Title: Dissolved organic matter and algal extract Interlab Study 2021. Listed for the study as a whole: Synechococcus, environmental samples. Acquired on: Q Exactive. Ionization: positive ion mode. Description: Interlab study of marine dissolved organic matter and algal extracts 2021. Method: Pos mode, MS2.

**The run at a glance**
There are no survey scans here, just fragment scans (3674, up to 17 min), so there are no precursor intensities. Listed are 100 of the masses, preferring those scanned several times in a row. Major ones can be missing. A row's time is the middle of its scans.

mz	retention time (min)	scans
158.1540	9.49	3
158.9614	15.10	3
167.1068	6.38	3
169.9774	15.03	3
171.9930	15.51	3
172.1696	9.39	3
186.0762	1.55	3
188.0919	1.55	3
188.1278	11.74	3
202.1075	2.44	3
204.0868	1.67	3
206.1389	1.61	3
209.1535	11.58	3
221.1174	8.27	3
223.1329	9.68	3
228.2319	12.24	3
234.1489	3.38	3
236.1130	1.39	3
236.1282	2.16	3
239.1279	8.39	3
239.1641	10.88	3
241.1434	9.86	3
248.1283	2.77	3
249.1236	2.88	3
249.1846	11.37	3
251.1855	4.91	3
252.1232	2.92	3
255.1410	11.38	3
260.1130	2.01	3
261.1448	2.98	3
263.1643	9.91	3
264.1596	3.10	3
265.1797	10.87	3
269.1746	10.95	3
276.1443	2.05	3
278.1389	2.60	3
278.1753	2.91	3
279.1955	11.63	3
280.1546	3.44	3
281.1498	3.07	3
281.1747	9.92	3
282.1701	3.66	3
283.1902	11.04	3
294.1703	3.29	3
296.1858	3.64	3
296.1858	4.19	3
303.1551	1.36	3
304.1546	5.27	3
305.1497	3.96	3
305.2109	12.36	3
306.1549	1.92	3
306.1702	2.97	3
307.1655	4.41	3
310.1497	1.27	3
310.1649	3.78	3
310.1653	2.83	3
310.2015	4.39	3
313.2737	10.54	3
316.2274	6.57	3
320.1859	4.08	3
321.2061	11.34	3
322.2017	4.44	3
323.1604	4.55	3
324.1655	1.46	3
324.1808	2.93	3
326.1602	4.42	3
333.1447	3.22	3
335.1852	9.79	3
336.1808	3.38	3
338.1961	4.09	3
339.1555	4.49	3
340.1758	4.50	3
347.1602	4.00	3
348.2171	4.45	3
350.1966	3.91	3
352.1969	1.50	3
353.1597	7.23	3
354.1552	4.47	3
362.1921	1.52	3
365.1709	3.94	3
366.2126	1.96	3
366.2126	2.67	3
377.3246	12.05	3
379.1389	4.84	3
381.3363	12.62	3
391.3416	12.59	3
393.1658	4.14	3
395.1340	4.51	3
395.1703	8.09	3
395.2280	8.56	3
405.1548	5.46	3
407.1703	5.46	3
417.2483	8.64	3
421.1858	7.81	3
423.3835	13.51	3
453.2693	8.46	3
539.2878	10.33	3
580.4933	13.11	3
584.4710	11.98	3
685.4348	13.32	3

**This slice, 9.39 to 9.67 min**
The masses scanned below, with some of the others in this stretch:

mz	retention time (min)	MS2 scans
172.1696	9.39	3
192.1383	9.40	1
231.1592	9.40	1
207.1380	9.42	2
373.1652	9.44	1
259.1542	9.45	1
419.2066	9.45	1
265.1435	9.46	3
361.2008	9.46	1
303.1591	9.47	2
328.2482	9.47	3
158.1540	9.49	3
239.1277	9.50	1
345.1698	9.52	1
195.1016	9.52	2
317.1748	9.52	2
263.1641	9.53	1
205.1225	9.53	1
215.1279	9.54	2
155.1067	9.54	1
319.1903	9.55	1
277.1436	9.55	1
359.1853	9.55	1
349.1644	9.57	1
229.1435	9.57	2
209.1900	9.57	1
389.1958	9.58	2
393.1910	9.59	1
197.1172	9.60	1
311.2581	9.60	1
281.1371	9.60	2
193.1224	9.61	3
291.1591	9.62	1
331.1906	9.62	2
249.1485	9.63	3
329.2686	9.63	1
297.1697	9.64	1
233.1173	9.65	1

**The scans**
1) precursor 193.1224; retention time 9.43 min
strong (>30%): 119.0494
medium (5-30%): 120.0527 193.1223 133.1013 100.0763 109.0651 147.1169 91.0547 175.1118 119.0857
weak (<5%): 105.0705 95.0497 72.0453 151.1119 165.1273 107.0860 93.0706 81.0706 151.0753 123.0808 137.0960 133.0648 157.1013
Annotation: The ion is C12H17O2+.
Annotated peaks:
91.0547 C7H7+ (C5H10O2 lost)
95.0497 C6H7O+ (C6H10O lost)
105.0705 C8H9+ (C4H8O2 lost)
109.0651 C7H9O+ (C5H8O lost)
119.0494 C8H7O+ (C4H10O lost)
119.0857 C9H11+ (C3H6O2 lost)
147.1169 C11H15+ (CH2O2 lost)
175.1118 C12H15O+ (H2O lost)
193.1223 C12H17O2+ precursor

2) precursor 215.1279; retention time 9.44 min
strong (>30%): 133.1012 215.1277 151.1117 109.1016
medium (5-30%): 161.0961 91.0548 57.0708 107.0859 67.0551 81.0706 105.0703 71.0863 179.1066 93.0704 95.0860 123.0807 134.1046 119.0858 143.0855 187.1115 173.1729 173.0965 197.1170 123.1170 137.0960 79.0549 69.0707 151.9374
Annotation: The ion is C11H19O4+.
Annotated peaks:
57.0708 C4H9+ (C7H10O4 lost)
67.0551 C5H7+ (C6H12O4 lost)
69.0707 C5H9+ (C6H10O4 lost)
71.0863 C5H11+ (C6H8O4 lost)
79.0549 C6H7+ (C5H12O4 lost)
81.0706 C6H9+ (C5H10O4 lost)
91.0548 C7H7+
93.0704 C7H9+ (C4H10O4 lost)
95.0860 C7H11+ (C4H8O4 lost)
105.0703 C8H9+
107.0859 C8H11+ (C3H8O4 lost)
109.1016 C8H13+ (C3H6O4 lost)
119.0858 C9H11+
123.1170 C9H15+ (C2H4O4 lost)
137.0960 C9H13O+ (C2H6O3 lost)
143.0855 C11H11+
151.1117 C10H15O+ (CH2O2 + H2O lost)
161.0961 C11H13O+ (3 H2O lost)
179.1066 C11H15O2+ (2 H2O lost)
197.1170 C11H17O3+ (H2O lost)
215.1277 C11H19O4+ precursor

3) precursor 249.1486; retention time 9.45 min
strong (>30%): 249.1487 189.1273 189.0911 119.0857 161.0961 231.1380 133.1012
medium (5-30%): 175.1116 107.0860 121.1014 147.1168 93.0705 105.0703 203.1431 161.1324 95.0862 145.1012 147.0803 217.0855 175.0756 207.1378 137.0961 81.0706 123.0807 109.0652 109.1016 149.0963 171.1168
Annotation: The ion is C15H21O3+.
Annotated peaks:
81.0706 C6H9+ (C9H12O3 lost)
93.0705 C7H9+ (C8H12O3 lost)
95.0862 C7H11+ (C8H10O3 lost)
105.0703 C8H9+ (C7H12O3 lost)
107.0860 C8H11+ (C7H10O3 lost)
109.0652 C7H9O+ (C8H12O2 lost)
109.1016 C8H13+ (C7H8O3 lost)
119.0857 C9H11+ (C6H10O3 lost)
137.0961 C9H13O+ (C6H8O2 lost)
145.1012 C11H13+ (C4H8O3 lost)
147.0803 C10H11O+ (C5H10O2 lost)
147.1168 C11H15+ (C4H6O3 lost)
149.0963 C10H13O+ (C5H8O2 lost)
161.0961 C11H13O+ (C4H8O2 lost)
161.1324 C12H17+ (C3H4O3 lost)
171.1168 C13H15+ (C2H6O3 lost)
175.0756 C11H11O2+ (C4H10O lost)
175.1116 C12H15O+ (C3H6O2 lost)
189.0911 C12H13O2+ (C3H8O lost)
189.1273 C13H17O+ (C2H4O2 lost)
203.1431 C14H19O+ (CH2O2 lost)
207.1378 C13H19O2+ (C2H2O lost)
231.1380 C15H19O2+ (H2O lost)
249.1487 C15H21O3+ precursor

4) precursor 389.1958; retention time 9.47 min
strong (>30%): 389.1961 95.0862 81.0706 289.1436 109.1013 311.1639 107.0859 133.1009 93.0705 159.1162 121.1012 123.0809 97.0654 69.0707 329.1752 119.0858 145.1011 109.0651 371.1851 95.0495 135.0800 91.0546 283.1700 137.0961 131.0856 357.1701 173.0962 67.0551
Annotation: The ion is C22H29O6+.
Annotated peaks:
67.0551 C5H7+
69.0707 C5H9+
81.0706 C6H9+
91.0546 C7H7+
93.0705 C7H9+
95.0495 C6H7O+
95.0862 C7H11+
97.0654 C6H9O+
107.0859 C8H11+
109.0651 C7H9O+
109.1013 C8H13+
119.0858 C9H11+
131.0856 C10H11+
135.0800 C9H11O+
137.0961 C9H13O+
145.1011 C11H13+
173.0962 C12H13O+
283.1700 C19H23O2+ (C3H6O4 lost)
289.1436 C17H21O4+ (C5H8O2 lost)
311.1639 C20H23O3+ (C2H6O3 lost)
329.1752 C20H25O4+ (C2H4O2 lost)
357.1701 C21H25O5+ (CH4O lost)
371.1851 C22H27O5+ (H2O lost)
389.1961 C22H29O6+ precursor

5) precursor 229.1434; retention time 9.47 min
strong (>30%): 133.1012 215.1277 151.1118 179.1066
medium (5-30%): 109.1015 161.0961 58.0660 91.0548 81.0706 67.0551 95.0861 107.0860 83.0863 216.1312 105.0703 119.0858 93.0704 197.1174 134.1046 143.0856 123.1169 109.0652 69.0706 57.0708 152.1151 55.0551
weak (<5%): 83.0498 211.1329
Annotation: Ion C12H21O4+, likely [M+H]+ of C12H20O4; structure open.
Annotated peaks:
55.0551 C4H7+ (C8H14O4 lost)
57.0708 C4H9+ (C8H12O4 lost)
67.0551 C5H7+ (C7H14O4 lost)
69.0706 C5H9+ (C7H12O4 lost)
81.0706 C6H9+ (C6H12O4 lost)
83.0498 C5H7O+ (C7H14O3 lost)
83.0863 C6H11+ (C6H10O4 lost)
91.0548 C7H7+
93.0704 C7H9+ (C5H12O4 lost)
95.0861 C7H11+ (C5H10O4 lost)
105.0703 C8H9+
107.0860 C8H11+ (C4H10O4 lost)
109.0652 C7H9O+ (C5H12O3 lost)
109.1015 C8H13+ (C4H8O4 lost)
119.0858 C9H11+
123.1169 C9H15+ (C3H6O4 lost)
143.0856 C11H11+
151.1118 C10H15O+ (C2H6O3 lost)
161.0961 C11H13O+
179.1066 C11H15O2+
197.1174 C11H17O3+ (CH4O lost)
211.1329 C12H19O3+ (H2O lost)
215.1277 C11H19O4+ (CH2 lost)

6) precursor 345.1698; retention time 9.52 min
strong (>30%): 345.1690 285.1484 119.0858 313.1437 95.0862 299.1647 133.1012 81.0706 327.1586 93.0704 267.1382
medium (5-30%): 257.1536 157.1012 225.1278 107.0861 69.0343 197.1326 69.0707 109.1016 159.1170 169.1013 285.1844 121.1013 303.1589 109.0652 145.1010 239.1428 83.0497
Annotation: The ion is C20H25O5+.
Annotated peaks:
69.0343 C4H5O+
69.0707 C5H9+
81.0706 C6H9+
83.0497 C5H7O+
93.0704 C7H9+
95.0862 C7H11+
107.0861 C8H11+
109.0652 C7H9O+
109.1016 C8H13+
119.0858 C9H11+
145.1010 C11H13+
157.1012 C12H13+ (C8H12O5 lost)
159.1170 C12H15+ (C8H10O5 lost)
169.1013 C13H13+ (C7H12O5 lost)
197.1326 C15H17+ (C5H8O5 lost)
225.1278 C16H17O+ (C4H8O4 lost)
239.1428 C17H19O+ (C3H6O4 lost)
257.1536 C17H21O2+ (C3H4O3 lost)
267.1382 C18H19O2+ (C2H6O3 lost)
285.1484 C18H21O3+ (C2H4O2 lost)
299.1647 C19H23O3+ (CH2O2 lost)
303.1589 C18H23O4+ (C2H2O lost)
313.1437 C19H21O4+ (CH4O lost)
345.1690 C20H25O5+ precursor

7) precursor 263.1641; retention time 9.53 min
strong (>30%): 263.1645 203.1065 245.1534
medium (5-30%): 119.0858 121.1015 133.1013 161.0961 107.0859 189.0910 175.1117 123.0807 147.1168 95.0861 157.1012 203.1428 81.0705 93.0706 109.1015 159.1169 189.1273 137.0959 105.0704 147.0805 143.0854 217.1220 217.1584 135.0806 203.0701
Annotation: The ion is C16H23O3+.
Annotated peaks:
81.0705 C6H9+ (C10H14O3 lost)
93.0706 C7H9+ (C9H14O3 lost)
95.0861 C7H11+ (C9H12O3 lost)
105.0704 C8H9+ (C8H14O3 lost)
107.0859 C8H11+ (C8H12O3 lost)
109.1015 C8H13+ (C8H10O3 lost)
119.0858 C9H11+ (C7H12O3 lost)
135.0806 C9H11O+ (C7H12O2 lost)
137.0959 C9H13O+ (C7H10O2 lost)
143.0854 C11H11+ (C5H12O3 lost)
147.0805 C10H11O+ (C6H12O2 lost)
147.1168 C11H15+ (C5H8O3 lost)
157.1012 C12H13+ (C4H10O3 lost)
159.1169 C12H15+ (C4H8O3 lost)
161.0961 C11H13O+ (C5H10O2 lost)
175.1117 C12H15O+ (C4H8O2 lost)
189.0910 C12H13O2+ (C4H10O lost)
189.1273 C13H17O+ (C3H6O2 lost)
203.1065 C13H15O2+ (C3H8O lost)
203.1428 C14H19O+ (C2H4O2 lost)
217.1220 C14H17O2+ (C2H6O lost)
217.1584 C15H21O+ (CH2O2 lost)
245.1534 C16H21O2+ (H2O lost)
263.1645 C16H23O3+ precursor

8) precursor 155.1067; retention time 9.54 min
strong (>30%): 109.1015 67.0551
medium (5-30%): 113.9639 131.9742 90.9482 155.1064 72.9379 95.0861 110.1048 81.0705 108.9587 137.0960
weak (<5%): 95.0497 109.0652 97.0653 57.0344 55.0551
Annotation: Ion C9H15O2+, likely [M+H]+ of C9H14O2; structure open.
Annotated peaks:
67.0551 C5H7+ (C4H8O2 lost)
81.0705 C6H9+ (C3H6O2 lost)
95.0861 C7H11+ (C2H4O2 lost)
109.1015 C8H13+ (CH2O2 lost)
137.0960 C9H13O+ (H2O lost)
155.1064 C9H15O2+ precursor

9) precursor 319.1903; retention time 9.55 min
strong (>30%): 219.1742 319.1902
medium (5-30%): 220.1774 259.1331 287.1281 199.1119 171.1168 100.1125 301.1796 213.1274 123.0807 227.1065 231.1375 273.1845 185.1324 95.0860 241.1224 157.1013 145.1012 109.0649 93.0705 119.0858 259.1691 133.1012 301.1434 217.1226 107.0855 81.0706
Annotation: The ion is C19H27O4+.
Annotated peaks:
81.0706 C6H9+
93.0705 C7H9+
95.0860 C7H11+
107.0855 C8H11+
109.0649 C7H9O+
119.0858 C9H11+
145.1012 C11H13+ (C8H14O4 lost)
157.1013 C12H13+ (C7H14O4 lost)
171.1168 C13H15+ (C6H12O4 lost)
185.1324 C14H17+ (C5H10O4 lost)
199.1119 C14H15O+ (C5H12O3 lost)
213.1274 C15H17O+ (C4H10O3 lost)
217.1226 C14H17O2+ (C5H10O2 lost)
219.1742 C15H23O+ (C4H4O3 lost)
241.1224 C16H17O2+
259.1331 C16H19O3+ (C3H8O lost)
259.1691 C17H23O2+ (C2H4O2 lost)
301.1796 C19H25O3+ (H2O lost)
319.1902 C19H27O4+ precursor

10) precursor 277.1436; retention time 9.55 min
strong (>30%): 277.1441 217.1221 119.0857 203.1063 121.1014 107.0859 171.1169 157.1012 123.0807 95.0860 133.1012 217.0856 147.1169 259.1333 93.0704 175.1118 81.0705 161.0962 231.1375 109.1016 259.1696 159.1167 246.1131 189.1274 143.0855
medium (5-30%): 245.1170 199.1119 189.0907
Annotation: The ion is C16H21O4+.
Annotated peaks:
81.0705 C6H9+ (C10H12O4 lost)
93.0704 C7H9+ (C9H12O4 lost)
95.0860 C7H11+ (C9H10O4 lost)
107.0859 C8H11+ (C8H10O4 lost)
109.1016 C8H13+ (C8H8O4 lost)
119.0857 C9H11+ (C7H10O4 lost)
143.0855 C11H11+ (C5H10O4 lost)
147.1169 C11H15+ (C5H6O4 lost)
157.1012 C12H13+ (C4H8O4 lost)
159.1167 C12H15+ (C4H6O4 lost)
161.0962 C11H13O+ (C5H8O3 lost)
171.1169 C13H15+ (C3H6O4 lost)
175.1118 C12H15O+ (C4H6O3 lost)
189.0907 C12H13O2+ (C4H8O2 lost)
189.1274 C13H17O+ (C3H4O3 lost)
199.1119 C14H15O+ (C2H6O3 lost)
203.1063 C13H15O2+ (C3H6O2 lost)
217.0856 C13H13O3+ (C3H8O lost)
217.1221 C14H17O2+ (C2H4O2 lost)
245.1170 C15H17O3+ (CH4O lost)
259.1333 C16H19O3+ (H2O lost)
277.1441 C16H21O4+ precursor

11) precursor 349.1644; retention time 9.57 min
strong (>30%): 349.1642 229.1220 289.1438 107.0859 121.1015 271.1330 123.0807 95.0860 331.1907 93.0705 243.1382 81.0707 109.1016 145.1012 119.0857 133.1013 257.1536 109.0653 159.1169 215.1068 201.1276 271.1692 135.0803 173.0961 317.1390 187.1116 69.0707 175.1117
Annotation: The ion is C19H25O6+.
Annotated peaks:
69.0707 C5H9+
81.0707 C6H9+
93.0705 C7H9+
95.0860 C7H11+
107.0859 C8H11+
109.0653 C7H9O+
109.1016 C8H13+
119.0857 C9H11+
135.0803 C9H11O+
145.1012 C11H13+
159.1169 C12H15+ (C7H10O6 lost)
173.0961 C12H13O+ (C7H12O5 lost)
175.1117 C12H15O+ (C7H10O5 lost)
187.1116 C13H15O+ (C6H10O5 lost)
201.1276 C14H17O+ (C5H8O5 lost)
215.1068 C14H15O2+ (C5H10O4 lost)
229.1220 C15H17O2+ (C4H8O4 lost)
243.1382 C16H19O2+ (C3H6O4 lost)
257.1536 C17H21O2+ (C2H4O4 lost)
271.1330 C17H19O3+ (C2H6O3 lost)
271.1692 C18H23O2+ (CH2O4 lost)
289.1438 C17H21O4+ (C2H4O2 lost)
317.1390 C18H21O5+ (CH4O lost)
349.1642 C19H25O6+ precursor

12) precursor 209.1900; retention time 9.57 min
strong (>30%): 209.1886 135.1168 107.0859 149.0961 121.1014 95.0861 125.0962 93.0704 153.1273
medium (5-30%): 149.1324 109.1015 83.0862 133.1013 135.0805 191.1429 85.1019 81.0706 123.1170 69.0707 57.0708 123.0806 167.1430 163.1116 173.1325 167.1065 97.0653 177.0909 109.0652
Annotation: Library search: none. No confident formula. Losses from the precursor: C3H6 to 167.1430, C4H8 to 153.1273. Small ions: 149.1324 C11H17+, 135.1168 C10H15+, 125.0962 C8H13O+, 123.1170 C9H15+, 109.1015 C8H13+, 109.0652 C7H9O+, 107.0859 C8H11+, 97.0653 C6H9O+, 95.0861 C7H11+, 93.0704 C7H9+, 85.1019 C6H13+, 83.0862 C6H11+, 81.0706 C6H9+, 69.0707 C5H9+.

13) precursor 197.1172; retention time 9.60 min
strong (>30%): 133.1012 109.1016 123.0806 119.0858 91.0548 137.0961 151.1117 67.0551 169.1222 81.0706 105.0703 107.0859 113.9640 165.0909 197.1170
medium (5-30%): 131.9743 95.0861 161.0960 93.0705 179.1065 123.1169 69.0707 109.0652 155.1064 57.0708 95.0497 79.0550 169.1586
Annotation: The ion is C11H17O3+.
Annotated peaks:
57.0708 C4H9+ (C7H8O3 lost)
67.0551 C5H7+ (C6H10O3 lost)
69.0707 C5H9+ (C6H8O3 lost)
79.0550 C6H7+ (C5H10O3 lost)
81.0706 C6H9+ (C5H8O3 lost)
91.0548 C7H7+ (C4H10O3 lost)
93.0705 C7H9+ (C4H8O3 lost)
95.0497 C6H7O+ (C5H10O2 lost)
95.0861 C7H11+ (C4H6O3 lost)
105.0703 C8H9+ (C3H8O3 lost)
107.0859 C8H11+ (C3H6O3 lost)
109.0652 C7H9O+ (C4H8O2 lost)
109.1016 C8H13+ (C3H4O3 lost)
119.0858 C9H11+ (C2H6O3 lost)
123.1169 C9H15+ (C2H2O3 lost)
137.0961 C9H13O+ (C2H4O2 lost)
151.1117 C10H15O+ (CH2O2 lost)
155.1064 C9H15O2+ (C2H2O lost)
161.0960 C11H13O+ (2 H2O lost)
165.0909 C10H13O2+ (CH4O lost)
169.1222 C10H17O2+ (CO lost)
179.1065 C11H15O2+ (H2O lost)
197.1170 C11H17O3+ precursor

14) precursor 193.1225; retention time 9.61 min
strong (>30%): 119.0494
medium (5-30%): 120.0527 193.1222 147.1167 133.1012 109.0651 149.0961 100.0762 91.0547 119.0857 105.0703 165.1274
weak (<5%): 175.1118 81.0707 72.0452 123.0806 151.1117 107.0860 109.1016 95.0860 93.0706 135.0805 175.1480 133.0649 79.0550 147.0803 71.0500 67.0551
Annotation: The ion is C12H17O2+.
Annotated peaks:
91.0547 C7H7+ (C5H10O2 lost)
105.0703 C8H9+ (C4H8O2 lost)
109.0651 C7H9O+ (C5H8O lost)
119.0494 C8H7O+ (C4H10O lost)
119.0857 C9H11+ (C3H6O2 lost)
147.1167 C11H15+ (CH2O2 lost)
149.0961 C10H13O+ (C2H4O lost)
165.1274 C11H17O+ (CO lost)
175.1118 C12H15O+ (H2O lost)
193.1222 C12H17O2+ precursor

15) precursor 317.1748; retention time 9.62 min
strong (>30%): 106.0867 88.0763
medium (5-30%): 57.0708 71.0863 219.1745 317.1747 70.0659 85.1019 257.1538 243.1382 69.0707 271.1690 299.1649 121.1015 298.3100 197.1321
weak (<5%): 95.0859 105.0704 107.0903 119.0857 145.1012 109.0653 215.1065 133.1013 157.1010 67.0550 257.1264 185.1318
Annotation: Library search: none. No confident formula. Small ions: 106.0867 C4H12NO2+, 88.0763 C4H10NO+, 85.1019 C6H13+, 71.0863 C5H11+, 70.0659 C4H8N+, 69.0707 C5H9+. Commonly read as 70.0659 (proline immonium), though other structures fit.

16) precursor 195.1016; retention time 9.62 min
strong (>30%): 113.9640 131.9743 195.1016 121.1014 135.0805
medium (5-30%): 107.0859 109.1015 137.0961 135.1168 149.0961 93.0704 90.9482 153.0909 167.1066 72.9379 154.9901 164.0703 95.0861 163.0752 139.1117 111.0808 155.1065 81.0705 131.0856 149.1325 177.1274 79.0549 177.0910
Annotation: Ion C11H15O3+, likely [M+H]+ of C11H14O3; structure open.
Annotated peaks:
79.0549 C6H7+ (C5H8O3 lost)
81.0705 C6H9+ (C5H6O3 lost)
93.0704 C7H9+ (C4H6O3 lost)
95.0861 C7H11+ (C4H4O3 lost)
107.0859 C8H11+ (C3H4O3 lost)
109.1015 C8H13+ (C3H2O3 lost)
111.0808 C7H11O+ (C4H4O2 lost)
131.0856 C10H11+ (CH2O2 + H2O lost)
135.0805 C9H11O+ (C2H4O2 lost)
137.0961 C9H13O+ (C2H2O2 lost)
139.1117 C9H15O+ (C2O2 lost)
149.0961 C10H13O+ (CH2O2 lost)
153.0909 C9H13O2+ (C2H2O lost)
163.0752 C10H11O2+ (CH4O lost)
167.1066 C10H15O2+ (CO lost)
177.0910 C11H13O2+ (H2O lost)
195.1016 C11H15O3+ precursor

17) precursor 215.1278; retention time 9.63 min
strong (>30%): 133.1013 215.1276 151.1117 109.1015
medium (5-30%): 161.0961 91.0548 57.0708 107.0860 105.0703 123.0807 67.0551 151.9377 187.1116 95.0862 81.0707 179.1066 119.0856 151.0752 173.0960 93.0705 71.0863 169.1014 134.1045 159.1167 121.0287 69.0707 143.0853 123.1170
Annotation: The ion is C11H19O4+.
Annotated peaks:
57.0708 C4H9+ (C7H10O4 lost)
67.0551 C5H7+ (C6H12O4 lost)
69.0707 C5H9+ (C6H10O4 lost)
71.0863 C5H11+ (C6H8O4 lost)
81.0707 C6H9+ (C5H10O4 lost)
91.0548 C7H7+
93.0705 C7H9+ (C4H10O4 lost)
95.0862 C7H11+ (C4H8O4 lost)
105.0703 C8H9+
107.0860 C8H11+ (C3H8O4 lost)
109.1015 C8H13+ (C3H6O4 lost)
119.0856 C9H11+
123.1170 C9H15+ (C2H4O4 lost)
143.0853 C11H11+
151.0752 C9H11O2+
151.1117 C10H15O+ (CH2O2 + H2O lost)
161.0961 C11H13O+ (3 H2O lost)
179.1066 C11H15O2+ (2 H2O lost)
215.1276 C11H19O4+ precursor

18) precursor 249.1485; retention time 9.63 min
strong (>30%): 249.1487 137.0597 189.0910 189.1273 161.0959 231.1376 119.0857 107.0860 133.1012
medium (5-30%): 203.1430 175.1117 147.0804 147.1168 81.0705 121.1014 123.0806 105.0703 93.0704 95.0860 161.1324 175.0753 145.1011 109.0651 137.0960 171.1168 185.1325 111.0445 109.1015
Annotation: Ion C15H21O3+, likely [M+H]+ of C15H20O3; structure open.
Annotated peaks:
81.0705 C6H9+ (C9H12O3 lost)
93.0704 C7H9+ (C8H12O3 lost)
95.0860 C7H11+ (C8H10O3 lost)
105.0703 C8H9+ (C7H12O3 lost)
107.0860 C8H11+ (C7H10O3 lost)
109.0651 C7H9O+ (C8H12O2 lost)
109.1015 C8H13+ (C7H8O3 lost)
111.0445 C6H7O2+ (C9H14O lost)
119.0857 C9H11+ (C6H10O3 lost)
137.0597 C8H9O2+ (C7H12O lost)
137.0960 C9H13O+ (C6H8O2 lost)
145.1011 C11H13+ (C4H8O3 lost)
147.0804 C10H11O+ (C5H10O2 lost)
147.1168 C11H15+ (C4H6O3 lost)
161.0959 C11H13O+ (C4H8O2 lost)
161.1324 C12H17+ (C3H4O3 lost)
171.1168 C13H15+ (C2H6O3 lost)
175.0753 C11H11O2+ (C4H10O lost)
175.1117 C12H15O+ (C3H6O2 lost)
185.1325 C14H17+ (CH2O2 + H2O lost)
189.0910 C12H13O2+ (C3H8O lost)
189.1273 C13H17O+ (C2H4O2 lost)
203.1430 C14H19O+ (CH2O2 lost)
249.1487 C15H21O3+ precursor

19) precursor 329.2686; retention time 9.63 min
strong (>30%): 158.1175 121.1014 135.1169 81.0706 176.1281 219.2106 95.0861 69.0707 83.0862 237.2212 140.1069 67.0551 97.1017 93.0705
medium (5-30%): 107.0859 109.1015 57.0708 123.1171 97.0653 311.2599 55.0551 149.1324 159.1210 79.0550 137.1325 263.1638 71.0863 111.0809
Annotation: The ion is C19H37O4+. Likely class: Glycerolipids.
Annotated peaks:
55.0551 C4H7+
57.0708 C4H9+
67.0551 C5H7+
69.0707 C5H9+
71.0863 C5H11+
79.0550 C6H7+
81.0706 C6H9+
83.0862 C6H11+
93.0705 C7H9+
95.0861 C7H11+
97.0653 C6H9O+
97.1017 C7H13+
107.0859 C8H11+
109.1015 C8H13+
111.0809 C7H11O+
123.1171 C9H15+
135.1169 C10H15+
137.1325 C10H17+ (C9H20O4 lost)
149.1324 C11H17+
219.2106 C16H27+
237.2212 C16H29O+ (C3H8O3 lost)
311.2599 C19H35O3+ (H2O lost)

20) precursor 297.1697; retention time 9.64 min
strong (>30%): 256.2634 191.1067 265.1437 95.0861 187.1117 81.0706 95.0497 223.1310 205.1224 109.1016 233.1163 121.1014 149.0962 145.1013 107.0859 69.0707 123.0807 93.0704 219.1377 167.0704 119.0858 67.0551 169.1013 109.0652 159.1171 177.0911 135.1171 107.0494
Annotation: Ion C16H25O5+, likely [M+H]+ of C16H24O5; structure open.
Annotated peaks:
67.0551 C5H7+
69.0707 C5H9+
81.0706 C6H9+
93.0704 C7H9+
95.0497 C6H7O+
95.0861 C7H11+
107.0494 C7H7O+ (C9H18O4 lost)
107.0859 C8H11+ (C8H14O5 lost)
109.0652 C7H9O+ (C9H16O4 lost)
109.1016 C8H13+ (C8H12O5 lost)
119.0858 C9H11+ (C7H14O5 lost)
135.1171 C10H15+ (C6H10O5 lost)
145.1013 C11H13+ (C5H12O5 lost)
149.0962 C10H13O+ (C6H12O4 lost)
159.1171 C12H15+ (C4H10O5 lost)
167.0704 C9H11O3+ (C7H14O2 lost)
169.1013 C13H13+
177.0911 C11H13O2+ (C5H12O3 lost)
187.1117 C13H15O+
191.1067 C12H15O2+ (C4H10O3 lost)
205.1224 C13H17O2+ (C3H8O3 lost)
219.1377 C14H19O2+ (C2H6O3 lost)
265.1437 C15H21O4+ (CH4O lost)

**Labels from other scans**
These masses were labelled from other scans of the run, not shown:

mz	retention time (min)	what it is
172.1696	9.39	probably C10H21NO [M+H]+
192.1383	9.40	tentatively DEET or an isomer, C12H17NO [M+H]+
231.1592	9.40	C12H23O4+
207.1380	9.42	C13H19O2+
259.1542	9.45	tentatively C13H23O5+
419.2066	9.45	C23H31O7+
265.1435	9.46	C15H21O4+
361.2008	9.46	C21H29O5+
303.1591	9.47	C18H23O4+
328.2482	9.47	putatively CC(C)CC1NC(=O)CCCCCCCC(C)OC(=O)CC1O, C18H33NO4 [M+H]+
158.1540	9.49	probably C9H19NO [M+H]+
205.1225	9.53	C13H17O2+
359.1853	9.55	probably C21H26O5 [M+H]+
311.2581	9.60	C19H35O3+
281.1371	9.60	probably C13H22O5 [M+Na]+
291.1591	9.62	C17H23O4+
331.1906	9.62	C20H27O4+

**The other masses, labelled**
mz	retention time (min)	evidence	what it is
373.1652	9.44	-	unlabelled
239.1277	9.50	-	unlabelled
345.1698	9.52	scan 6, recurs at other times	C20H25O5+ (perhaps background, or a peak's tail)
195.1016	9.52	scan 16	probably C11H14O3 [M+H]+
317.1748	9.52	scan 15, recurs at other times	unlabelled (perhaps background, or a peak's tail)
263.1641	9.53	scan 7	C16H23O3+
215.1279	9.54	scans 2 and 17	C11H19O4+
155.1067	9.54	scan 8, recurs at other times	probably C9H14O2 [M+H]+ (perhaps background, or a peak's tail)
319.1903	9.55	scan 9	C19H27O4+
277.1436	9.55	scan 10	C16H21O4+
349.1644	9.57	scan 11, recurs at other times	C19H25O6+ (perhaps background, or a peak's tail)
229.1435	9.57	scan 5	probably C12H20O4 [M+H]+
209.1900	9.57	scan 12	unlabelled
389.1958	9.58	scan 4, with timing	probably [2M+H]+ of the molecule that gives 195.1016 (C11H14O3)
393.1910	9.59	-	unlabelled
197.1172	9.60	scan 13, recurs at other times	C11H17O3+ (perhaps background, or a peak's tail)
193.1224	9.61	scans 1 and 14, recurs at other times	C12H17O2+ (perhaps background, or a peak's tail)
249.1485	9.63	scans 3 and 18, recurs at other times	probably C15H20O3 [M+H]+ (perhaps background, or a peak's tail)
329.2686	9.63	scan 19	C19H37O4+
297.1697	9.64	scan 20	probably C16H24O5 [M+H]+
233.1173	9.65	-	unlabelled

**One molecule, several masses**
- At 9.52 min, 2 masses probably come from one molecule, C11H14O3: 195.1016 [M+H]+ and 389.1958 [2M+H]+.